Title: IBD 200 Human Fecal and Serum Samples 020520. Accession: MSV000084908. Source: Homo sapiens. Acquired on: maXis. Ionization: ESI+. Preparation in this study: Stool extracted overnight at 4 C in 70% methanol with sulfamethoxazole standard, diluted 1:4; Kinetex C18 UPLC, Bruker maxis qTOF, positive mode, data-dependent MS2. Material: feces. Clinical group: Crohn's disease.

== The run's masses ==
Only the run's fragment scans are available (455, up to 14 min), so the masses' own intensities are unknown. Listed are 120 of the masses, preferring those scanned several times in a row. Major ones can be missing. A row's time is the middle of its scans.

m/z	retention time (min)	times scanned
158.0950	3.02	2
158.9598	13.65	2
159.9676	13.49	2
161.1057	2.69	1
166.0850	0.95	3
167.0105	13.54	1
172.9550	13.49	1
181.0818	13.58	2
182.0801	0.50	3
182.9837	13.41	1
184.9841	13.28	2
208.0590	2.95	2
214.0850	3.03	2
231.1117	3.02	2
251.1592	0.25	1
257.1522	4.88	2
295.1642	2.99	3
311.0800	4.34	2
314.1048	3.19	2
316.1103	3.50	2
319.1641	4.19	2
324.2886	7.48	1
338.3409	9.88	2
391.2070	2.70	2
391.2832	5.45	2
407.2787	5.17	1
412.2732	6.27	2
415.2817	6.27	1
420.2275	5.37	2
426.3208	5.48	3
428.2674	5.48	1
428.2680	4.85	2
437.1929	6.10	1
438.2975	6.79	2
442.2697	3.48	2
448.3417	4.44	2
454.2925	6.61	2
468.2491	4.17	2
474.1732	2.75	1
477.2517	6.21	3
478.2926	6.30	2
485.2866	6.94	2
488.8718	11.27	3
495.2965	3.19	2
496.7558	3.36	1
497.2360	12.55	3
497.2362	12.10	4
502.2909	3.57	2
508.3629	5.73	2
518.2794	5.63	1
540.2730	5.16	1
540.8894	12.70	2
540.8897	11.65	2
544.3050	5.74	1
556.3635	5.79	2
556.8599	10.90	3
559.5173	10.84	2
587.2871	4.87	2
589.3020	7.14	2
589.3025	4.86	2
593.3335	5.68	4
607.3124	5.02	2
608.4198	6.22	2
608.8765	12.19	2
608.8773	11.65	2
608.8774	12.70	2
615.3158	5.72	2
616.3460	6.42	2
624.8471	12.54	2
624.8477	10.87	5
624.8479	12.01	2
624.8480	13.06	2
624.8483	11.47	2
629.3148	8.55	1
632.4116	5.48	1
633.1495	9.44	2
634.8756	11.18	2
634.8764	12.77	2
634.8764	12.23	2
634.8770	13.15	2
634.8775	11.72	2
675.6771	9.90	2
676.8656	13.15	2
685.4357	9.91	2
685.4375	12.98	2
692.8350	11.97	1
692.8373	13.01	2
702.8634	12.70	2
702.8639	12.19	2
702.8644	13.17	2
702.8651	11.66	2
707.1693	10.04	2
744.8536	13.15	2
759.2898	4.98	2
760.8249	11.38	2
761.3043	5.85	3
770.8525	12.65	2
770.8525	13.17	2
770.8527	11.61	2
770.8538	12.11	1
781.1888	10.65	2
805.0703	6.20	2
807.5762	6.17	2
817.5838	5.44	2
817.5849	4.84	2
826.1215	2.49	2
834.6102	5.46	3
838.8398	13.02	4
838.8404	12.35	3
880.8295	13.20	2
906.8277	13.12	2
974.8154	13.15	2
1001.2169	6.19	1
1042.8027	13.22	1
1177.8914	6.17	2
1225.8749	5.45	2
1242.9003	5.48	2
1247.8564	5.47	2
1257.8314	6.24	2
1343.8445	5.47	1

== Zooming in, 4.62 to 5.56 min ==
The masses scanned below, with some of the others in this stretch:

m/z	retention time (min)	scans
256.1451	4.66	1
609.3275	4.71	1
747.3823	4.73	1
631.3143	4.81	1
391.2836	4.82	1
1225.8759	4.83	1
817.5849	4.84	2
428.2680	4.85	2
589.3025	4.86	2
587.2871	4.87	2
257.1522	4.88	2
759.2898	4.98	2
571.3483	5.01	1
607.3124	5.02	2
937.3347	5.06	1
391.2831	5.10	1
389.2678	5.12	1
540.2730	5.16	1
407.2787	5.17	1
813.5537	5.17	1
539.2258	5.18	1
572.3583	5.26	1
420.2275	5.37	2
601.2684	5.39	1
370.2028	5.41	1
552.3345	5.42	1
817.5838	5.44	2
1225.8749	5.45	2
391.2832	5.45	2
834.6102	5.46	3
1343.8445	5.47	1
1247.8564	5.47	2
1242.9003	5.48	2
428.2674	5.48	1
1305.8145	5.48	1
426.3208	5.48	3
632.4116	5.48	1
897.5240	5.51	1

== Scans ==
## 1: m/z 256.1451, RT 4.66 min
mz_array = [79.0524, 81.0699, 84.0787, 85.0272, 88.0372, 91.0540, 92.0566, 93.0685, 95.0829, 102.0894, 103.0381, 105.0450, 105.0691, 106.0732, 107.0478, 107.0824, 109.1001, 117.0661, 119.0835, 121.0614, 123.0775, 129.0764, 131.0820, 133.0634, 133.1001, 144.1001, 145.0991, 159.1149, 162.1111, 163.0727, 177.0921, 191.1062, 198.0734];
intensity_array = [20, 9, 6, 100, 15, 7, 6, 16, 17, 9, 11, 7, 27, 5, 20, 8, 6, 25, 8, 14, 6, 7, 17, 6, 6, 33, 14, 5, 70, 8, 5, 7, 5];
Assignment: Low-mass fragments fit 84.0787 C5H10N+, 81.0699 C6H9+.

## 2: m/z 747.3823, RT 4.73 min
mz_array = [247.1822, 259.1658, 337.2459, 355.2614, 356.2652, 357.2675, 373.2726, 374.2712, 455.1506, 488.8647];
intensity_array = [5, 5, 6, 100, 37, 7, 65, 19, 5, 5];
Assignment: Ion C36H59O16+, likely [M+H]+ of C36H58O16; structure open.
Peak assignments:
  m/z 259.1658 C17H23O2+
  m/z 337.2459 C24H33O+
  m/z 355.2614 C24H35O2+
  m/z 373.2726 C24H37O3+
Possible structures for C36H58O16 [M+H]+ (probability):
  CC(CCC(=O)O)C1CCC2C3C(O)CC4CC(OC5OC(C(=O)O)C(OC6OC(CO)C(O)C(O)C6O)C(O)C5O)CCC4(C)C3CC(O)C12C (in silico) (9%)
  CC(CCC(=O)O)C1CCC2C3C(O)CC4CC(OC5OC(C(=O)O)C(O)C(OC6OC(CO)C(O)C(O)C6O)C5O)CCC4(C)C3CC(O)C12C (in silico) (7%)
  none of these (84%)

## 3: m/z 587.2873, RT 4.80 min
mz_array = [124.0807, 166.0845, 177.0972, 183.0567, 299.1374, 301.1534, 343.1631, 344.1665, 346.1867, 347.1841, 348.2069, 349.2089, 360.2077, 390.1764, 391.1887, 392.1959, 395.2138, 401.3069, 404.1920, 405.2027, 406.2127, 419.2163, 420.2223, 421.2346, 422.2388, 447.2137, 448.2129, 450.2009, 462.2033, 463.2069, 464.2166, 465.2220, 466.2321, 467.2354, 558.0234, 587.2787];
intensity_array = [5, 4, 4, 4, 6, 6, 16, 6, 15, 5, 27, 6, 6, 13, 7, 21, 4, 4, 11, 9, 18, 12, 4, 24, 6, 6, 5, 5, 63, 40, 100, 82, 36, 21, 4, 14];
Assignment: Ion C33H39N4O6+, likely [M+H]+ of C33H38N4O6; structure open.
Peak assignments:
  m/z 346.1867 C22H24N3O+
  m/z 360.2077 C16H30N3O6+
  m/z 390.1764 C23H24N3O3+
  m/z 447.2137 C28H31O5+
  m/z 462.2033 C31H28NO3+
  m/z 463.2069 C28H31O6+
  m/z 587.2787 C33H39N4O6+ (precursor)

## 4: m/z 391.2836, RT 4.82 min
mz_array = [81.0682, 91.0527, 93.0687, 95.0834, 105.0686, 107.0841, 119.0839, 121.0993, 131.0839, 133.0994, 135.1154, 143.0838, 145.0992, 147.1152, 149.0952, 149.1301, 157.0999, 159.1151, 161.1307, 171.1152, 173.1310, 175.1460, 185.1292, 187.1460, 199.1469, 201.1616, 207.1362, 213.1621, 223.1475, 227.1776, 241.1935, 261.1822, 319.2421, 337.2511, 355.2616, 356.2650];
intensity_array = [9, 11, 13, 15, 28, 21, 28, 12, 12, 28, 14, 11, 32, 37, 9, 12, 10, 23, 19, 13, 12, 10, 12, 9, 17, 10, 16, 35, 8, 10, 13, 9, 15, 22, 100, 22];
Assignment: Composition C24H39O4+; not identified further. Class: Steroids and steroid derivatives.
Peak assignments:
  m/z 81.0682 C6H9+
  m/z 91.0527 C7H7+
  m/z 93.0687 C7H9+
  m/z 95.0834 C7H11+
  m/z 105.0686 C8H9+
  m/z 107.0841 C8H11+
  m/z 119.0839 C9H11+
  m/z 121.0993 C9H13+
  m/z 131.0839 C10H11+
  m/z 133.0994 C10H13+
  m/z 135.1154 C10H15+
  m/z 143.0838 C11H11+
  m/z 145.0992 C11H13+
  m/z 147.1152 C11H15+
  m/z 149.0952 C10H13O+
  m/z 149.1301 C11H17+
  m/z 157.0999 C12H13+
  m/z 159.1151 C12H15+
  m/z 161.1307 C12H17+
  m/z 171.1152 C13H15+
  m/z 173.1310 C13H17+
  m/z 175.1460 C13H19+
  m/z 185.1292 C14H17+
  m/z 187.1460 C14H19+
  m/z 199.1469 C15H19+
  m/z 201.1616 C15H21+
  m/z 207.1362 C13H19O2+
  m/z 213.1621 C16H21+
  m/z 227.1776 C17H23+
  m/z 241.1935 C18H25+
  m/z 261.1822 C17H25O2+
  m/z 319.2421 C24H31+
  m/z 337.2511 C24H33O+
  m/z 355.2616 C24H35O2+

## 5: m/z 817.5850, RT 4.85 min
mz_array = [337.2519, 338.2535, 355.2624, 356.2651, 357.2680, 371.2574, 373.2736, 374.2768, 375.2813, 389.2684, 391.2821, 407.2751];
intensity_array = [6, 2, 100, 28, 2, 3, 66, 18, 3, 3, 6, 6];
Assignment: Composition C48H81O10+; not identified further.
Peak assignments:
  m/z 355.2624 C24H35O2+
  m/z 373.2736 C24H37O3+
  m/z 391.2821 C24H39O4+
  m/z 407.2751 C24H39O5+

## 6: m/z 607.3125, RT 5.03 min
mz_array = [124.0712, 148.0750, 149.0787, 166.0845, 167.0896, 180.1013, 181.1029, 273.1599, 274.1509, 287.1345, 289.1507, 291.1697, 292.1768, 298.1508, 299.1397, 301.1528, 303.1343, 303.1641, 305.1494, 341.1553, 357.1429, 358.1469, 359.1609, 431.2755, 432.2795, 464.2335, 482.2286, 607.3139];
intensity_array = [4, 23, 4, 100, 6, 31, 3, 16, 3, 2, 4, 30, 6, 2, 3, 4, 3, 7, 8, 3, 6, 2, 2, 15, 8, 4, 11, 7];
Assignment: Ion C33H43N4O7+, likely [M+H]+ of C33H42N4O7; structure open.
Peak assignments:
  m/z 148.0750 C9H10NO+
  m/z 166.0845 C9H12NO2+
  m/z 180.1013 C10H14NO2+
  m/z 292.1768 C19H22N3+
  m/z 431.2755 C27H35N4O+
  m/z 432.2795 C24H38N3O4+

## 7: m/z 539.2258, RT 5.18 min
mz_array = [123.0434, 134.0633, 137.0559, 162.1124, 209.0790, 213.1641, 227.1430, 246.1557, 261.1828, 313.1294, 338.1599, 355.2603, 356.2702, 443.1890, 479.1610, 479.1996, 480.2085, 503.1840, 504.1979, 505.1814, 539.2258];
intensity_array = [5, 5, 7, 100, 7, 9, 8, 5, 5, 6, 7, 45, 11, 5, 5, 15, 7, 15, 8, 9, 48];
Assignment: Ion formula probably C28H36NaO9+. Another ion of the same compound would help confirm this.

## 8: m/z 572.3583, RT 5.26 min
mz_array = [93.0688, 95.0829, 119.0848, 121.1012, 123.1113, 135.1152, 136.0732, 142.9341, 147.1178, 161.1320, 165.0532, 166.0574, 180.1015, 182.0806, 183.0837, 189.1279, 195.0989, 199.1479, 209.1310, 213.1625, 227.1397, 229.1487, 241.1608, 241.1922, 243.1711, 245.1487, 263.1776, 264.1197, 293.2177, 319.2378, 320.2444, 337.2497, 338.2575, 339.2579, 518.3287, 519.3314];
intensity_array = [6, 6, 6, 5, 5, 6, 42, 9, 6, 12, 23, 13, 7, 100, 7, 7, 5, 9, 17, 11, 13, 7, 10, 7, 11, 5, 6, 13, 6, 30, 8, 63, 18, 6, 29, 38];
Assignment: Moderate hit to Tyr-CA, CC(CCC(=O)NC(Cc1ccc(O)cc1)C(=O)O)C1CCC2C3C(O)CC4CC(O)CCC4(C)C3CC(O)C12C; C33H49NO7 as [M+H]+. The formula is firmer than the structure.
Peak assignments:
  m/z 119.0848 C9H11+
  m/z 136.0732 C8H10NO+
  m/z 161.1320 C12H17+
  m/z 165.0532 C9H9O3+
  m/z 182.0806 C9H12NO3+
  m/z 199.1479 C15H19+
  m/z 209.1310 C16H17+
  m/z 213.1625 C16H21+
  m/z 227.1397 C16H19O+
  m/z 241.1922 C18H25+
  m/z 243.1711 C17H23O+
  m/z 264.1197 C14H18NO4+
  m/z 337.2497 C24H33O+
  m/z 519.3314 C30H47O7+

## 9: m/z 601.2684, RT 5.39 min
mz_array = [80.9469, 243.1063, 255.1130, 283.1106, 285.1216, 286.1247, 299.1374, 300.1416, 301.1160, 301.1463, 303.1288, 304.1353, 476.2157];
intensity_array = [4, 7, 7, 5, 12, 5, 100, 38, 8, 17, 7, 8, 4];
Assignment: Ion C33H37N4O7+, likely [M+H]+ of C33H36N4O7; structure open.
Peak assignments:
  m/z 243.1063 C9H15N4O4+
  m/z 283.1106 C21H15O+
  m/z 304.1353 C13H22NO7+

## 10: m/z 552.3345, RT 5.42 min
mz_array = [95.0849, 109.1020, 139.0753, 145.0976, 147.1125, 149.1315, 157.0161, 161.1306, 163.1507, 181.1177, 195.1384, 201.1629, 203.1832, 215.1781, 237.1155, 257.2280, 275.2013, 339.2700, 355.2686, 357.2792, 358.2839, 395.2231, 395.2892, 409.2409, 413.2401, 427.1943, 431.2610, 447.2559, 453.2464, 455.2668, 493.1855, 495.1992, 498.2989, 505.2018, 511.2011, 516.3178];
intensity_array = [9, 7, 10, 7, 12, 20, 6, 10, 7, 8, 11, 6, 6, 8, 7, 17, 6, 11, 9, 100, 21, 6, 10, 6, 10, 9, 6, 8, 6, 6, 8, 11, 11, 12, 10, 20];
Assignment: Neutral losses: 3 H2O to 498.2989. Low-mass fragments fit 149.1315 C11H17+.

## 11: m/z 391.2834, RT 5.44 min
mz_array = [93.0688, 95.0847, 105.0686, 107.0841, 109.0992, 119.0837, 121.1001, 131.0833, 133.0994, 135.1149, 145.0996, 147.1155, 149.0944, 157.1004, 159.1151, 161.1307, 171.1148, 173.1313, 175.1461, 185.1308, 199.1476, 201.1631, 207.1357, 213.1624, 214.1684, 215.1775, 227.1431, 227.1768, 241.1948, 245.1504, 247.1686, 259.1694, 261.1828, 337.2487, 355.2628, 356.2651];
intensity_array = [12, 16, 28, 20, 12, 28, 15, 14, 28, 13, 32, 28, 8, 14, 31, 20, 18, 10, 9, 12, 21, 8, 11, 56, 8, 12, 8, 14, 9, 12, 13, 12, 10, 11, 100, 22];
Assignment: Level 2: cholic acid | C24H40O5 | [M+H-H2O]+ | CC(CCC(=O)O)C1CCC2C3C(O)CC4CC(O)CCC4(C)C3CC(O)C12C.
Peak assignments:
  m/z 105.0686 C8H9+
  m/z 107.0841 C8H11+
  m/z 119.0837 C9H11+
  m/z 121.1001 C9H13+
  m/z 131.0833 C10H11+
  m/z 133.0994 C10H13+
  m/z 135.1149 C10H15+
  m/z 145.0996 C11H13+
  m/z 147.1155 C11H15+
  m/z 149.0944 C10H13O+
  m/z 157.1004 C12H13+
  m/z 159.1151 C12H15+
  m/z 161.1307 C12H17+
  m/z 171.1148 C13H15+
  m/z 173.1313 C13H17+
  m/z 175.1461 C13H19+
  m/z 185.1308 C14H17+
  m/z 199.1476 C15H19+
  m/z 201.1631 C15H21+
  m/z 207.1357 C13H19O2+
  m/z 213.1624 C16H21+
  m/z 215.1775 C16H23+
  m/z 227.1768 C17H23+
  m/z 241.1948 C18H25+
  m/z 245.1504 C16H21O2+
  m/z 247.1686 C16H23O2+
  m/z 259.1694 C17H23O2+
  m/z 261.1828 C17H25O2+
  m/z 337.2487 C24H33O+
  m/z 355.2628 C24H35O2+

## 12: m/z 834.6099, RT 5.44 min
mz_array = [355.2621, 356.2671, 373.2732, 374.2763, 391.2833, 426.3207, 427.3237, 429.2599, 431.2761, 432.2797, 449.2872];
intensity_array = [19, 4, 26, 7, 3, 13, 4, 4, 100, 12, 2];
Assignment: Composition C48H84NO10+; not identified further.
Peak assignments:
  m/z 355.2621 C24H35O2+
  m/z 426.3207 C24H44NO5+
  m/z 431.2761 C26H39O5+

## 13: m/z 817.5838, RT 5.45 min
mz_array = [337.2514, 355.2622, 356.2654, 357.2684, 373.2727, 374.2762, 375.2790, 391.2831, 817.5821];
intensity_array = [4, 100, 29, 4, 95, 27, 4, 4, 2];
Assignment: Comes out with scan 11, and together they fit one molecule, C24H40O5, as [M+H-H2O]+ there and [2M+H]+ here. So this ion is probably C48H81O10+.
Peak assignments:
  m/z 355.2622 C24H35O2+
  m/z 373.2727 C24H37O3+
  m/z 817.5821 C48H81O10+ (precursor)

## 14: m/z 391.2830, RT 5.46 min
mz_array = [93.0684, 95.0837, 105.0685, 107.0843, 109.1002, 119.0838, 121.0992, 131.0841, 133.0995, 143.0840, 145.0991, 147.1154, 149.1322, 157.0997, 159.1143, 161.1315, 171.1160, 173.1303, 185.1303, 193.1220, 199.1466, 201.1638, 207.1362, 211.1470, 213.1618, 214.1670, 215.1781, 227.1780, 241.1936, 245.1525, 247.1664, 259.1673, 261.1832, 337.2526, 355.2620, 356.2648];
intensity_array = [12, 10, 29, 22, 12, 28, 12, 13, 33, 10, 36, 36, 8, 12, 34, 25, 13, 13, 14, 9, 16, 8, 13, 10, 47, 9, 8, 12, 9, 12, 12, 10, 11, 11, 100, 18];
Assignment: Ion C24H39O4+, likely [M+H]+ of C24H38O4; structure open.
Peak assignments:
  m/z 93.0684 C7H9+
  m/z 95.0837 C7H11+
  m/z 105.0685 C8H9+
  m/z 107.0843 C8H11+
  m/z 109.1002 C8H13+
  m/z 119.0838 C9H11+
  m/z 121.0992 C9H13+
  m/z 131.0841 C10H11+
  m/z 133.0995 C10H13+
  m/z 143.0840 C11H11+
  m/z 145.0991 C11H13+
  m/z 147.1154 C11H15+
  m/z 149.1322 C11H17+
  m/z 157.0997 C12H13+
  m/z 159.1143 C12H15+
  m/z 161.1315 C12H17+
  m/z 171.1160 C13H15+
  m/z 173.1303 C13H17+
  m/z 185.1303 C14H17+
  m/z 193.1220 C12H17O2+
  m/z 199.1466 C15H19+
  m/z 201.1638 C15H21+
  m/z 207.1362 C13H19O2+
  m/z 211.1470 C16H19+
  m/z 213.1618 C16H21+
  m/z 215.1781 C16H23+
  m/z 227.1780 C17H23+
  m/z 241.1936 C18H25+
  m/z 245.1525 C16H21O2+
  m/z 247.1664 C16H23O2+
  m/z 259.1673 C17H23O2+
  m/z 261.1832 C17H25O2+
  m/z 337.2526 C24H33O+
  m/z 355.2620 C24H35O2+
Possible structures (probability):
  CC(CCC(=O)O)C1CCC2C3CC(=O)C4CC(O)CCC4(C)C3CCC12C as [M+H]+ (16%)
  3beta,7beta-Dihydroxychol-5-en-24-oic Acid, CC(CCC(=O)O)C1CCC2C3C(O)C=C4CC(O)CCC4(C)C3CCC12C as [M+H]+ (6%)
  Muricholic acid, CC(CCC(=O)O)C1CCC2C3C(O)C(O)C4CC(O)CCC4(C)C3CCC12C as [M+H-H2O]+ (4%)
  12alpha-hydroxy-3-oxo-5beta-cholan-24-oate, CC(CCC(=O)O)C1CCC2C3CCC4CC(=O)CCC4(C)C3CC(O)C12C as [M+H]+ (4%)
  none of these (70%)

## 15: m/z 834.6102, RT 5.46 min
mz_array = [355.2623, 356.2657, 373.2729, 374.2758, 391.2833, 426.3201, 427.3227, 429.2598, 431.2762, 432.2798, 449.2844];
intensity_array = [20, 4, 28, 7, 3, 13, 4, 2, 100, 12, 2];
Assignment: Composition C48H84NO10+; not identified further.
Peak assignments:
  m/z 355.2623 C24H35O2+
  m/z 426.3201 C24H44NO5+
  m/z 431.2762 C26H39O5+

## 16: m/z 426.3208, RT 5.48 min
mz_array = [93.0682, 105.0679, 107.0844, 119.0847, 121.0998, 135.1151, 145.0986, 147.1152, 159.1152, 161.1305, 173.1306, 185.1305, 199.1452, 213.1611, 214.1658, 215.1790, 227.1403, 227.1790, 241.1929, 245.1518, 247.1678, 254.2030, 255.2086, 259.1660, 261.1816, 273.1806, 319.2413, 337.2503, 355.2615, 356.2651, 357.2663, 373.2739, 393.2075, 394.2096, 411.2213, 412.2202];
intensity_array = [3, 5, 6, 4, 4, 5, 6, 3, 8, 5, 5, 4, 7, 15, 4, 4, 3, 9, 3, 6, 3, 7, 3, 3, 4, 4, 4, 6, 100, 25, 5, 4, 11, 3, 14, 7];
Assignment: Comes out with scan 11, and together they fit one molecule, C24H40O5, as [M+H-H2O]+ there and [M+NH4]+ here. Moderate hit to cholic acid, CC(CCC(=O)O)C1CCC2C3C(O)CC4CC(O)CCC4(C)C3CC(O)C12C; C24H40O5 as [M+NH4]+. The formula is firmer than the structure.
Peak assignments:
  m/z 93.0682 C7H9+
  m/z 105.0679 C8H9+
  m/z 107.0844 C8H11+
  m/z 119.0847 C9H11+
  m/z 121.0998 C9H13+
  m/z 135.1151 C10H15+
  m/z 145.0986 C11H13+
  m/z 147.1152 C11H15+
  m/z 159.1152 C12H15+
  m/z 161.1305 C12H17+
  m/z 173.1306 C13H17+
  m/z 185.1305 C14H17+
  m/z 199.1452 C15H19+
  m/z 213.1611 C16H21+
  m/z 215.1790 C16H23+
  m/z 227.1403 C16H19O+
  m/z 227.1790 C17H23+
  m/z 319.2413 C17H35O5+
  m/z 337.2503 C24H33O+
  m/z 355.2615 C24H35O2+

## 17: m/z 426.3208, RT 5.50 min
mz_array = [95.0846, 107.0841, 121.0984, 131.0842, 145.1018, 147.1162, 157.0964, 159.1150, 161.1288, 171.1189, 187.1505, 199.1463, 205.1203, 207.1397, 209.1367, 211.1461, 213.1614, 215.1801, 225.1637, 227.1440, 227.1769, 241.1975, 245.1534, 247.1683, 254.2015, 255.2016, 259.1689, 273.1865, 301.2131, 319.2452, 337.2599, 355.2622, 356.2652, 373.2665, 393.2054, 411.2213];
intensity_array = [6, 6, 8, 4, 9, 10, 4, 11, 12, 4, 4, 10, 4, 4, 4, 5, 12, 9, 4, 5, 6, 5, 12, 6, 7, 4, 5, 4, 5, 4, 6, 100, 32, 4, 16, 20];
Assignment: Elutes with scan 11, and together they fit one molecule, C24H40O5, as [M+H-H2O]+ there and [M+NH4]+ here. C24H40O5, [M+NH4]+: cholic acid or an isomer (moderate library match). CC(CCC(=O)O)C1CCC2C3C(O)CC4CC(O)CCC4(C)C3CC(O)C12C.
Peak assignments:
  m/z 95.0846 C7H11+
  m/z 107.0841 C8H11+
  m/z 121.0984 C9H13+
  m/z 131.0842 C10H11+
  m/z 147.1162 C11H15+
  m/z 159.1150 C12H15+
  m/z 199.1463 C15H19+
  m/z 209.1367 C9H21O5+
  m/z 211.1461 C16H19+
  m/z 213.1614 C16H21+
  m/z 227.1769 C17H23+
  m/z 319.2452 C17H35O5+
  m/z 355.2622 C24H35O2+

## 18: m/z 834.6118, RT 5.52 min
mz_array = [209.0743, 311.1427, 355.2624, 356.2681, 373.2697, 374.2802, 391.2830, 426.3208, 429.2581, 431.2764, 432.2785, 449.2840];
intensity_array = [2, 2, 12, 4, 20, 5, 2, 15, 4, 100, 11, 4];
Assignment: Ion formula probably C48H84NO10+. Another ion of the same compound would help confirm this.
Peak assignments:
  m/z 355.2624 C24H35O2+
  m/z 373.2697 C24H37O3+
  m/z 374.2802 C27H36N+
  m/z 426.3208 C24H44NO5+
  m/z 431.2764 C26H39O5+

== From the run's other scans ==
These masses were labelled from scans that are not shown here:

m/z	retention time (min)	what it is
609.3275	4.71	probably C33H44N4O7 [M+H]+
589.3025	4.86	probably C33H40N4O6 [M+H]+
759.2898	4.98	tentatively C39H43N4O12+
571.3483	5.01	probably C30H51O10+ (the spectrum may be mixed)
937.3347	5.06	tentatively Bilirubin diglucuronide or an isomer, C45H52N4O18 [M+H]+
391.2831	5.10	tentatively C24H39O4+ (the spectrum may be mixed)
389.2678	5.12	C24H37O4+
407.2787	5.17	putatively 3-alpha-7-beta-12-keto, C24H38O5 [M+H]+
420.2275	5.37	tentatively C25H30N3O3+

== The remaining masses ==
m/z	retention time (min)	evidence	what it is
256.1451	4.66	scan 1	unassigned
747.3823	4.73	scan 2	probably C36H58O16 [M+H]+
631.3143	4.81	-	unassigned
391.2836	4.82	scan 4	C24H39O4+
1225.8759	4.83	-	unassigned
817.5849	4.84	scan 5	C48H81O10+
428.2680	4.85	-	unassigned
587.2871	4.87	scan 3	probably C33H38N4O6 [M+H]+
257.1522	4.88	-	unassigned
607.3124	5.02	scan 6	probably C33H42N4O7 [M+H]+
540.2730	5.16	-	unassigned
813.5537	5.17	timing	probably [2M+H]+ of the molecule that gives 407.2787 (putatively 3-alpha-7-beta-12-keto)
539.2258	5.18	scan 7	tentatively C28H36NaO9+
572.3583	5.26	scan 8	tentatively Tyr-CA or an isomer, C33H49NO7 [M+H]+
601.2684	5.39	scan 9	probably C33H36N4O7 [M+H]+
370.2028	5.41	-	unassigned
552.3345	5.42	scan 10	unassigned
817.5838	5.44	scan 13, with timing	probably [2M+H]+ of the molecule that gives 391.2832 (putatively cholic acid)
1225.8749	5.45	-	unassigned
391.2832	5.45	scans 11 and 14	putatively cholic acid, C24H40O5 [M+H-H2O]+
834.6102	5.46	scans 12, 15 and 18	C48H84NO10+
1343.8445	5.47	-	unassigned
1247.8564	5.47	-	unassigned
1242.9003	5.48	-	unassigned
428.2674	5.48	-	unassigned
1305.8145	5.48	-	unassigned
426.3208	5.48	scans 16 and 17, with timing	probably [M+NH4]+ of the molecule that gives 391.2832 (putatively cholic acid)
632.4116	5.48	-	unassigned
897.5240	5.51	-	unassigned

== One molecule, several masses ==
- At 5.17 min, 2 masses probably come from one molecule, putatively 3-alpha-7-beta-12-keto (C24H38O5): 407.2787 [M+H]+ and 813.5537 [2M+H]+.
- At 5.45 min, 3 masses probably come from one molecule, putatively cholic acid (C24H40O5): 391.2832 [M+H-H2O]+, 426.3208 [M+NH4]+ and 817.5838 [2M+H]+.